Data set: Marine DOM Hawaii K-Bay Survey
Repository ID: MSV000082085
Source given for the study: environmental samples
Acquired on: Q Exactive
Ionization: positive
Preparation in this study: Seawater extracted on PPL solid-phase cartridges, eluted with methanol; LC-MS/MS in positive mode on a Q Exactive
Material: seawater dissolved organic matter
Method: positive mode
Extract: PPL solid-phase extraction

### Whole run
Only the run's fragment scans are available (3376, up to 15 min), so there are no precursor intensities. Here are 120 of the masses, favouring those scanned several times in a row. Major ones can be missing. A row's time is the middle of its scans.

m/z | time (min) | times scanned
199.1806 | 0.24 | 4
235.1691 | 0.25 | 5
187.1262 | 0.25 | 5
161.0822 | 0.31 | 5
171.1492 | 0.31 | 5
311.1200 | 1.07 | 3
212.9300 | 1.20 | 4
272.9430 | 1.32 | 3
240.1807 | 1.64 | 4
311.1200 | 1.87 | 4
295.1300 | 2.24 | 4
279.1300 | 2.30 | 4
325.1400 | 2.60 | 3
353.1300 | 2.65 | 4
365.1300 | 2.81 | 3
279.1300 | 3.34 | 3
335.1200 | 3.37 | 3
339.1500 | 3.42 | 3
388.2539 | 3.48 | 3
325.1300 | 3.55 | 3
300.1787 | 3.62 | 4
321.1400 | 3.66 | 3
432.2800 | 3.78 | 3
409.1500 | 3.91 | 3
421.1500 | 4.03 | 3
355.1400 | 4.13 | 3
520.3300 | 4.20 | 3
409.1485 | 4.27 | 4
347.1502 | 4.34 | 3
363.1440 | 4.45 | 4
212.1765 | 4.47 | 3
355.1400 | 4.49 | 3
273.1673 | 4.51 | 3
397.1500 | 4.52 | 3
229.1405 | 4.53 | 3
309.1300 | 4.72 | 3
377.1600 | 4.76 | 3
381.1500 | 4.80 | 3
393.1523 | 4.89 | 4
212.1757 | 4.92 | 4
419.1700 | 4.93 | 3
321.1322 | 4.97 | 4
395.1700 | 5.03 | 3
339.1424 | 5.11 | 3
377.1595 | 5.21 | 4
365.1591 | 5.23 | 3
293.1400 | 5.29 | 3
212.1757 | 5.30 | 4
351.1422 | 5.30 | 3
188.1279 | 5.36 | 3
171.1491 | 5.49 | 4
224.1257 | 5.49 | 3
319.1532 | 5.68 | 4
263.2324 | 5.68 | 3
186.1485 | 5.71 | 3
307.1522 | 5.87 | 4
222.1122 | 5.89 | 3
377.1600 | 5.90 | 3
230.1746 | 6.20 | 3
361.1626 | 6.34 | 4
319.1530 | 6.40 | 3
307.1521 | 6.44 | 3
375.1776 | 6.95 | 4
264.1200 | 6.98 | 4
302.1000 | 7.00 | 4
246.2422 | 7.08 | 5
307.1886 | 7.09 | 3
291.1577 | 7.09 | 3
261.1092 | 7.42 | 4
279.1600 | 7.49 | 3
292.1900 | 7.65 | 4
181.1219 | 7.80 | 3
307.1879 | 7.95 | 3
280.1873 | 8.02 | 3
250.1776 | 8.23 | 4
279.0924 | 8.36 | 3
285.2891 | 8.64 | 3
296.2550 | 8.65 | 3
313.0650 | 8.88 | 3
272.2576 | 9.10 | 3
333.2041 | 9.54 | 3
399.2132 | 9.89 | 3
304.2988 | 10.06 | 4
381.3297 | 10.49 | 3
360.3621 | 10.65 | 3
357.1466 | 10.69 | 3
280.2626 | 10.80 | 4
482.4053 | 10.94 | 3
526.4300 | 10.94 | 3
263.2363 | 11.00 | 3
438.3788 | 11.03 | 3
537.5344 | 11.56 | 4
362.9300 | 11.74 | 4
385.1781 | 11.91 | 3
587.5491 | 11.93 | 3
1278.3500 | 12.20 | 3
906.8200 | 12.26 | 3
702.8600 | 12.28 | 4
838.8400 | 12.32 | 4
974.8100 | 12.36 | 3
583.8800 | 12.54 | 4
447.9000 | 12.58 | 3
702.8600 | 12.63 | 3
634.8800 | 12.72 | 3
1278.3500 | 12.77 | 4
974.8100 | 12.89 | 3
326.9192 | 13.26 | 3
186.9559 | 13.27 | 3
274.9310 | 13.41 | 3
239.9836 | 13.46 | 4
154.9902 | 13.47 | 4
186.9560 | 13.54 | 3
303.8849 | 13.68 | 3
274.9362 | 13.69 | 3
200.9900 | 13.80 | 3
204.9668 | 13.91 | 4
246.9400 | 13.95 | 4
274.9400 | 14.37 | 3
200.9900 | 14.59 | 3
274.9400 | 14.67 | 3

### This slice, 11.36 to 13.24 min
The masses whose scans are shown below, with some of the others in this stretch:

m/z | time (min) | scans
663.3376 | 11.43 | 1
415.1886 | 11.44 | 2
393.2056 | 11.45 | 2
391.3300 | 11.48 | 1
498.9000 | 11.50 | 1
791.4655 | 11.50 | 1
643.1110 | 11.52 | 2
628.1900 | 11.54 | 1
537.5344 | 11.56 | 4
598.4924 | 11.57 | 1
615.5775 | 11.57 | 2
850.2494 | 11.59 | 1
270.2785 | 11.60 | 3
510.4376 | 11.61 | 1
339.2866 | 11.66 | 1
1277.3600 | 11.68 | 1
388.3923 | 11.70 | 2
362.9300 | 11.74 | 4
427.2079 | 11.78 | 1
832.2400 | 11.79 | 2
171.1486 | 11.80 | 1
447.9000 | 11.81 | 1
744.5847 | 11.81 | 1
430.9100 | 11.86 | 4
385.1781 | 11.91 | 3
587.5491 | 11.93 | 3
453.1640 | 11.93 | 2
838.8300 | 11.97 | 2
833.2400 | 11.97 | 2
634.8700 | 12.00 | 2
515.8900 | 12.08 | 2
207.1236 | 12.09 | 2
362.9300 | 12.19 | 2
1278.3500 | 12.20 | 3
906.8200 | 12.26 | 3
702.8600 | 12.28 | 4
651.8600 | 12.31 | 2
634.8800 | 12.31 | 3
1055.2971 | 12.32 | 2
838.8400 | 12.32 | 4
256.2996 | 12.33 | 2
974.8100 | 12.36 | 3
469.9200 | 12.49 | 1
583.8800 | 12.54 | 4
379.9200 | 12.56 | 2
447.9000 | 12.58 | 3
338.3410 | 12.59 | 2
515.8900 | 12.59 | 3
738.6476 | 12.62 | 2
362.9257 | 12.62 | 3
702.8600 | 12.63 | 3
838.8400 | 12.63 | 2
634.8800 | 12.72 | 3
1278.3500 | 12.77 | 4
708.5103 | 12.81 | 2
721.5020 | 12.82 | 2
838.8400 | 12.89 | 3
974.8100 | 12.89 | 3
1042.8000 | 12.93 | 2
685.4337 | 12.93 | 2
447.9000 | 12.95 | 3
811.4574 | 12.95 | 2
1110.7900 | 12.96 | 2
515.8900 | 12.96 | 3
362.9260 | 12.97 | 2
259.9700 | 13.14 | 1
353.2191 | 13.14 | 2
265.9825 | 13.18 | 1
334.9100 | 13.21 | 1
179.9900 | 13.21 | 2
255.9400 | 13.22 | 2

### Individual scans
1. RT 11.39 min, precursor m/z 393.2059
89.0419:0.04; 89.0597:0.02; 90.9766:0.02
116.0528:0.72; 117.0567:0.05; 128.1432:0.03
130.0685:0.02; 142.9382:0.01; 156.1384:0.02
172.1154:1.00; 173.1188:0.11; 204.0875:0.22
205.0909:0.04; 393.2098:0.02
C18H37N2OS3+; most likely C18H36N2OS3 as [M+H]+. No structure assigned.
Peak assignments: 116.0528 C5H10NS+; 172.1154 C9H18NS+; 204.0875 C9H18NS2+ loss of C9H19NOS; 393.2098 C18H37N2OS3+ (precursor)
Ranked candidates for C18H36N2OS3 [M+H]+: CCCCN(CCCC)C(=O)SSC(=S)N(CCCC)CCCC (in silico): 10%; CCCCN(CCCC)C(=S)S(=O)C(=S)N(CCCC)CCCC (in silico): 5%; something else: 85%

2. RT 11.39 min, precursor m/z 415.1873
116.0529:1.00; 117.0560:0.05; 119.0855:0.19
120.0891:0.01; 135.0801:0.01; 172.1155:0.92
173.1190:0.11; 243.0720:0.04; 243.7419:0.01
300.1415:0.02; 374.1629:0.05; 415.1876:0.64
Elutes with scan 1, and together they fit one molecule, C18H36N2OS3, as [M+H]+ there and [M+Na]+ here. That would make the ion C18H36N2NaOS3+.
Peak assignments: 116.0529 C5H10NS+; 119.0855 C9H11+; 172.1155 C9H18NS+; 415.1876 C18H36N2NaOS3+ (precursor)

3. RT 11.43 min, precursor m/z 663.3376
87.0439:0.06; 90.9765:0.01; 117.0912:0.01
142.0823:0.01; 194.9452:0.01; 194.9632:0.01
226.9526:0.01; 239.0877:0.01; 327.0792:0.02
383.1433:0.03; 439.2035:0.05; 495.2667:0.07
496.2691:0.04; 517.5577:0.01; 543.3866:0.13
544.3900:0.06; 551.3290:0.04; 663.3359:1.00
By mass alone: 117.0912 C6H13O2+, 87.0439 C4H7O2+.

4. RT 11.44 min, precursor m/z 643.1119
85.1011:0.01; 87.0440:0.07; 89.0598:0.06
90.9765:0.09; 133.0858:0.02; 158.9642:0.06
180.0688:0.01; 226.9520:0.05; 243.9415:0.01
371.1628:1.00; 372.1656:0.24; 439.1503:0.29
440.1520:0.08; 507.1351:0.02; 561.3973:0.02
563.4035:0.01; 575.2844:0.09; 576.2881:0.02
By mass alone: 89.0598 C4H9O2+, 87.0440 C4H7O2+.

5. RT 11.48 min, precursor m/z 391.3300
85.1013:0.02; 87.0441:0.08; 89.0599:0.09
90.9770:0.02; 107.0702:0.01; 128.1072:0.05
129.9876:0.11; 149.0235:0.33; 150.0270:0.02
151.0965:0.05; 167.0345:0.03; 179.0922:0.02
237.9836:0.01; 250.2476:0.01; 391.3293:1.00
By mass alone: 128.1072 C7H14NO+, 89.0599 C4H9O2+, 87.0441 C4H7O2+, 85.1013 C6H13+.

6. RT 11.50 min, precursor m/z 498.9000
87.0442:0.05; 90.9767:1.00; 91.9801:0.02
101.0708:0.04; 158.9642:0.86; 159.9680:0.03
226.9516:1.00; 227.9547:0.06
Reads as salt cluster ion.

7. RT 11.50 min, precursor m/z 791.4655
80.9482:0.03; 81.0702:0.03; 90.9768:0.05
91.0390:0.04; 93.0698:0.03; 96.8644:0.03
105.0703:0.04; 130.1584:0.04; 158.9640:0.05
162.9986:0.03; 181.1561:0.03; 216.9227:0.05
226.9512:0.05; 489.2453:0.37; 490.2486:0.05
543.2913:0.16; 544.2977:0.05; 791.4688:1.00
By mass alone: 130.1584 C8H20N+, 105.0703 C8H9+, 93.0698 C7H9+, 91.0390 C3H7O3+, 81.0702 C6H9+.

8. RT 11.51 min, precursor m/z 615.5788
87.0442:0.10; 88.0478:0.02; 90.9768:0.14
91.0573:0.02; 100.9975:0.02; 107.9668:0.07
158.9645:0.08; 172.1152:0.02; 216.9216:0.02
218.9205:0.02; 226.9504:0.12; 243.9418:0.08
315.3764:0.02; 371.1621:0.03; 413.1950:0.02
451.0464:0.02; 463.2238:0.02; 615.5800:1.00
Reads as inorganic or metal-containing ion.

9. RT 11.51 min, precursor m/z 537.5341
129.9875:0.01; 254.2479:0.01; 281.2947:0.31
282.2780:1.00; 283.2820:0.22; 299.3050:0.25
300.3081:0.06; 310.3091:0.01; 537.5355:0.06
Tentatively N-[2-(hexadecanoylamino)ethyl]hexadecanamide, CCCCCCCCCCCCCCCC(=O)NCCNC(=O)CCCCCCCCCCCCCCC or a related isomer (C34H68N2O2, [M+H]+). Likely class: Fatty Acyls.
Peak assignments: 281.2947 C18H37N2+; 282.2780 C18H36NO+; 299.3050 C18H39N2O+; 537.5355 C34H69N2O2+ (precursor)

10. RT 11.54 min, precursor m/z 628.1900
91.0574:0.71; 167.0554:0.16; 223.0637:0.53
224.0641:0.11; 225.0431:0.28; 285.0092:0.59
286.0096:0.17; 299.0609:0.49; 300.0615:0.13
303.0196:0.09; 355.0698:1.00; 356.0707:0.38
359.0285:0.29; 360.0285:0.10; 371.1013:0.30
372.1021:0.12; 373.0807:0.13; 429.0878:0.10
Reads as siloxane background ion.

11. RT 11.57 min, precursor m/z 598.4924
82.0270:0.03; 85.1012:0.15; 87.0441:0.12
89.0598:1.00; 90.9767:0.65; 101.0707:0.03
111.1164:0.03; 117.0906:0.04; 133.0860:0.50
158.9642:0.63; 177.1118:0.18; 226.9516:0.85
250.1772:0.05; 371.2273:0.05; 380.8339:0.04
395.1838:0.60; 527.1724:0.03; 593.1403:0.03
By mass alone: 133.0860 C6H13O3+, 89.0598 C4H9O2+, 87.0441 C4H7O2+, 85.1012 C6H13+.

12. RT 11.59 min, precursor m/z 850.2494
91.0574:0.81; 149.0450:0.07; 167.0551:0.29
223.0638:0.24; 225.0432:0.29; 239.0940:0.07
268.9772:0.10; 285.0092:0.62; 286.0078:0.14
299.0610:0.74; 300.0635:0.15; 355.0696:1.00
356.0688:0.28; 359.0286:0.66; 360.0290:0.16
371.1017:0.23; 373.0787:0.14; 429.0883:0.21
Reads as siloxane background ion.

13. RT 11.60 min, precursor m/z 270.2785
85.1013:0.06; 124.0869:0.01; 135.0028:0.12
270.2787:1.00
Composition C17H36NO+; not identified further. This scan alone may not settle the call.

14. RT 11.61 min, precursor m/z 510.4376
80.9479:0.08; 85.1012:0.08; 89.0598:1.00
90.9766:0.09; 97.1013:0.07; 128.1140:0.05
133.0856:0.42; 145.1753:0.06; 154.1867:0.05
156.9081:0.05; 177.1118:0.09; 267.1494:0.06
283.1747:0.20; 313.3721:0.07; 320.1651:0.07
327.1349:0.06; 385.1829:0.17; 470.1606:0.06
C27H60NO7+; most likely C27H56O7 as [M+NH4]+. No structure assigned. This scan alone may not settle the call.
Peak assignments: 85.1012 C6H13+; 97.1013 C7H13+; 283.1747 C12H27O7+
Ranked candidates for C27H56O7 [M+NH4]+: CCCCCCCCCCCCCCCOCCOCCOCCOCCOCCOCCO: 41%; something else: 59%

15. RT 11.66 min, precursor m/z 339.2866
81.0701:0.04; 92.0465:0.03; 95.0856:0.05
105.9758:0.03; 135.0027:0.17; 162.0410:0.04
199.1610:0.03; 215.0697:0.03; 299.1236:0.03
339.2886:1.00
Tentative composition C19H40NaO3+.

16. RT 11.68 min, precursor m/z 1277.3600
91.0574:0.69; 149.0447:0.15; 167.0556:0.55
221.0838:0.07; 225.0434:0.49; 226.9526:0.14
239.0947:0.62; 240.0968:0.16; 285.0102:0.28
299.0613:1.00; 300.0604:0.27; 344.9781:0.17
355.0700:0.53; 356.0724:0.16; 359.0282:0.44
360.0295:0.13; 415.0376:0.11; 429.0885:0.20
Reads as siloxane background ion.

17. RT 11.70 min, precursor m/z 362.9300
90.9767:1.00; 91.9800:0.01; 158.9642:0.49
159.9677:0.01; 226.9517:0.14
Reads as salt cluster ion.

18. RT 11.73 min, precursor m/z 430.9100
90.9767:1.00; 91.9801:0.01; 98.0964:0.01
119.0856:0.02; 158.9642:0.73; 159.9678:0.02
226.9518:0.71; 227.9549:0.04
Reads as salt cluster ion.

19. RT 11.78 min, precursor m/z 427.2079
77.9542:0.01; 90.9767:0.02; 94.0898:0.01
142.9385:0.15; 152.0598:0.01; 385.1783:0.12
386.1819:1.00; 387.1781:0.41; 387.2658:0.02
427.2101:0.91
Ranked ion formulas (unconfirmed): C21H35N2O3S2+, score 0.11.

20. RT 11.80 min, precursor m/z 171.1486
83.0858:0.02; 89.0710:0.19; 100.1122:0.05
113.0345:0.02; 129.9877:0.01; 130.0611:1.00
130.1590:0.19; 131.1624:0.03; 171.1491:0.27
Tentative composition C9H19N2O+. Much of the strong signal is not assigned to this ion.

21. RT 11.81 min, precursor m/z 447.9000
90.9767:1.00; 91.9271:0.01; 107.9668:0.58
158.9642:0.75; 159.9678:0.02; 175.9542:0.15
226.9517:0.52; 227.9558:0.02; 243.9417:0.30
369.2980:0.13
Reads as inorganic or metal-containing ion.

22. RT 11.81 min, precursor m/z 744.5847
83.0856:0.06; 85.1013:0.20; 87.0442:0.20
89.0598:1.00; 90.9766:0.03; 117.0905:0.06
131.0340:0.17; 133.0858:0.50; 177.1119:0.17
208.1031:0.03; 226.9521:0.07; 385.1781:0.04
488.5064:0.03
Tentatively CCCCCCCCCCCCCCCCOCCOCCOCCOCCOCCOCCOCCOCCOCCOCCOCCO or a related isomer (C38H78O12, [M+NH4]+). Likely class: Organooxygen compounds.
Peak assignments: 83.0856 C6H11+; 85.1013 C6H13+; 87.0442 C4H7O2+; 89.0598 C4H9O2+; 117.0905 C6H13O2+; 131.0340 C5H7O4+; 133.0858 C6H13O3+; 177.1119 C8H17O4+

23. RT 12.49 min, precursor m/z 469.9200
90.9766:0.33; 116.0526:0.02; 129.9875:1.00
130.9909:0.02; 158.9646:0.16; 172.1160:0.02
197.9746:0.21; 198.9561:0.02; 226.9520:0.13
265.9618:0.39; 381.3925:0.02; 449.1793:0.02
Reads as inorganic or metal-containing ion.

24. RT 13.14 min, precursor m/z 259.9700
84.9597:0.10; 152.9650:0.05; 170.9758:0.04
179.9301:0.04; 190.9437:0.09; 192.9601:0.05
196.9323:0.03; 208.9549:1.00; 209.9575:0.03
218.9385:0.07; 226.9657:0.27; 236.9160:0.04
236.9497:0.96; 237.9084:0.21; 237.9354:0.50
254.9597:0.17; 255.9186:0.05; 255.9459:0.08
Reads as inorganic or metal-containing ion.

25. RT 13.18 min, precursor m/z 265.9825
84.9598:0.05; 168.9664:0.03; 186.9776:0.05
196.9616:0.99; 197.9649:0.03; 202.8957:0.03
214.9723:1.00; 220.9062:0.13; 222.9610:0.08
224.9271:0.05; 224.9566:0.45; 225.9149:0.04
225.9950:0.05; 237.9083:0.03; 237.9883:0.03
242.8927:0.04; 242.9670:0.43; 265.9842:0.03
Reads as inorganic or metal-containing ion.

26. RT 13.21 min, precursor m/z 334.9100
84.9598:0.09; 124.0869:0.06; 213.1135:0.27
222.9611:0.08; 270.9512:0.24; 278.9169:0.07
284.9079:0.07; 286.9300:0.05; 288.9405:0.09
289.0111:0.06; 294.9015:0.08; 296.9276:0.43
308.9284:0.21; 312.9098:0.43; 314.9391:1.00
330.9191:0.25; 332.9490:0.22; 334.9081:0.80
Reads as inorganic or metal-containing ion.

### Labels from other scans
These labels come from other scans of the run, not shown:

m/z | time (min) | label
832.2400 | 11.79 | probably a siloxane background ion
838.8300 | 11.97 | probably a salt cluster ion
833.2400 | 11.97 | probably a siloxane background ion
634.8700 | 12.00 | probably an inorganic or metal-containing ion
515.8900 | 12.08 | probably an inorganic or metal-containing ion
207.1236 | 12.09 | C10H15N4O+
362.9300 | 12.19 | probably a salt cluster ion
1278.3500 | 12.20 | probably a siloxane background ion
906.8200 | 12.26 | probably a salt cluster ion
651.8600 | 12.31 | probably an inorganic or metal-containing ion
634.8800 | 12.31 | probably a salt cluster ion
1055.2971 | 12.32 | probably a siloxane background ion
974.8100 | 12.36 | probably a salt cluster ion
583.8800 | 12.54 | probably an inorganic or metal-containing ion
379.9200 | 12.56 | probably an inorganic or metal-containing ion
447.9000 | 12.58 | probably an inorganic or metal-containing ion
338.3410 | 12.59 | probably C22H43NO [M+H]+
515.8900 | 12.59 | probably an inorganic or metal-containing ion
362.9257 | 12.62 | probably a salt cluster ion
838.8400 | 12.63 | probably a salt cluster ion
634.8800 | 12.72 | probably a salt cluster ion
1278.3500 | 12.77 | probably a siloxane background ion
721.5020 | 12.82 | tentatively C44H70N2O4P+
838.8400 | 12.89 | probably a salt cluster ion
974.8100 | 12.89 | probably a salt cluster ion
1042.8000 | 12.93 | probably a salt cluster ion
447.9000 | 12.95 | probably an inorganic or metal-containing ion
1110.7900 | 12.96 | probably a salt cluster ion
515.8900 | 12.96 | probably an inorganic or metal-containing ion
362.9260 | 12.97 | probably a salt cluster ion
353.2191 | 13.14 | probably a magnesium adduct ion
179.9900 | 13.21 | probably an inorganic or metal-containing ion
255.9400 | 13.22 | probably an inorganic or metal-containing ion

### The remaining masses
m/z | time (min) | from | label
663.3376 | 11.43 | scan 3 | no label
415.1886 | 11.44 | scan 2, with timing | probably [M+Na]+ of the molecule that gives 393.2056 (C18H36N2OS3)
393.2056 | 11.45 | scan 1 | probably C18H36N2OS3 [M+H]+
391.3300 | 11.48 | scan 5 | no label
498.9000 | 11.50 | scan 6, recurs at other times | probably a salt cluster ion (perhaps background, or a peak's tail)
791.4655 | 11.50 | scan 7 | no label
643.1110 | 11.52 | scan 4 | no label
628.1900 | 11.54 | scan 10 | probably a siloxane background ion
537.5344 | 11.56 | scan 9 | tentatively N-[2-(hexadecanoylamino)ethyl]hexadecanamide or an isomer, C34H68N2O2 [M+H]+, usually a lab contaminant
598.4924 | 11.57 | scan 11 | no label
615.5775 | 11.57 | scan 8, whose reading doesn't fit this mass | no label
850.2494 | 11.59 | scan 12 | probably a siloxane background ion
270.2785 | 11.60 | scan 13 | probably C17H36NO+
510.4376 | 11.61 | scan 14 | probably C27H56O7 [M+NH4]+
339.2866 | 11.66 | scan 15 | tentatively C19H40NaO3+
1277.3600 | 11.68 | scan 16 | probably a siloxane background ion
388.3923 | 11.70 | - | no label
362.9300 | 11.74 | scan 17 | probably a salt cluster ion
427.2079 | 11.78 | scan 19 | no label
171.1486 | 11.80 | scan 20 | tentatively C9H19N2O+ (the spectrum may be mixed)
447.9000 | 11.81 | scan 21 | probably an inorganic or metal-containing ion
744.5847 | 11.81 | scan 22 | tentatively CCCCCCCCCCCCCCCCOCCOCCOCCOCCOCCOCCOCCOCCOCCOCCOCCO or an isomer, C38H78O12 [M+NH4]+, usually a lab contaminant
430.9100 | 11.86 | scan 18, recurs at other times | probably a salt cluster ion (perhaps background, or a peak's tail)
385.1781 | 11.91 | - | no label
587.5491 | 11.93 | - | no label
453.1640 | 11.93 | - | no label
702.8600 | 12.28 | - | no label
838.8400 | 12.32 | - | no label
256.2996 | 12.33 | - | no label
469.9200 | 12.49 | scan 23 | probably an inorganic or metal-containing ion
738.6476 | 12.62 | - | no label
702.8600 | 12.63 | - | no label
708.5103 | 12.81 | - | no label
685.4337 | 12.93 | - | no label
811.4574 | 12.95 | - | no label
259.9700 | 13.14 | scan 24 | probably an inorganic or metal-containing ion
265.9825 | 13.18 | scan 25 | probably an inorganic or metal-containing ion
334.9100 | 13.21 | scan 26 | probably an inorganic or metal-containing ion

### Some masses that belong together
- At 11.45 min, 2 masses probably come from one molecule, C18H36N2OS3: 393.2056 [M+H]+ and 415.1886 [M+Na]+.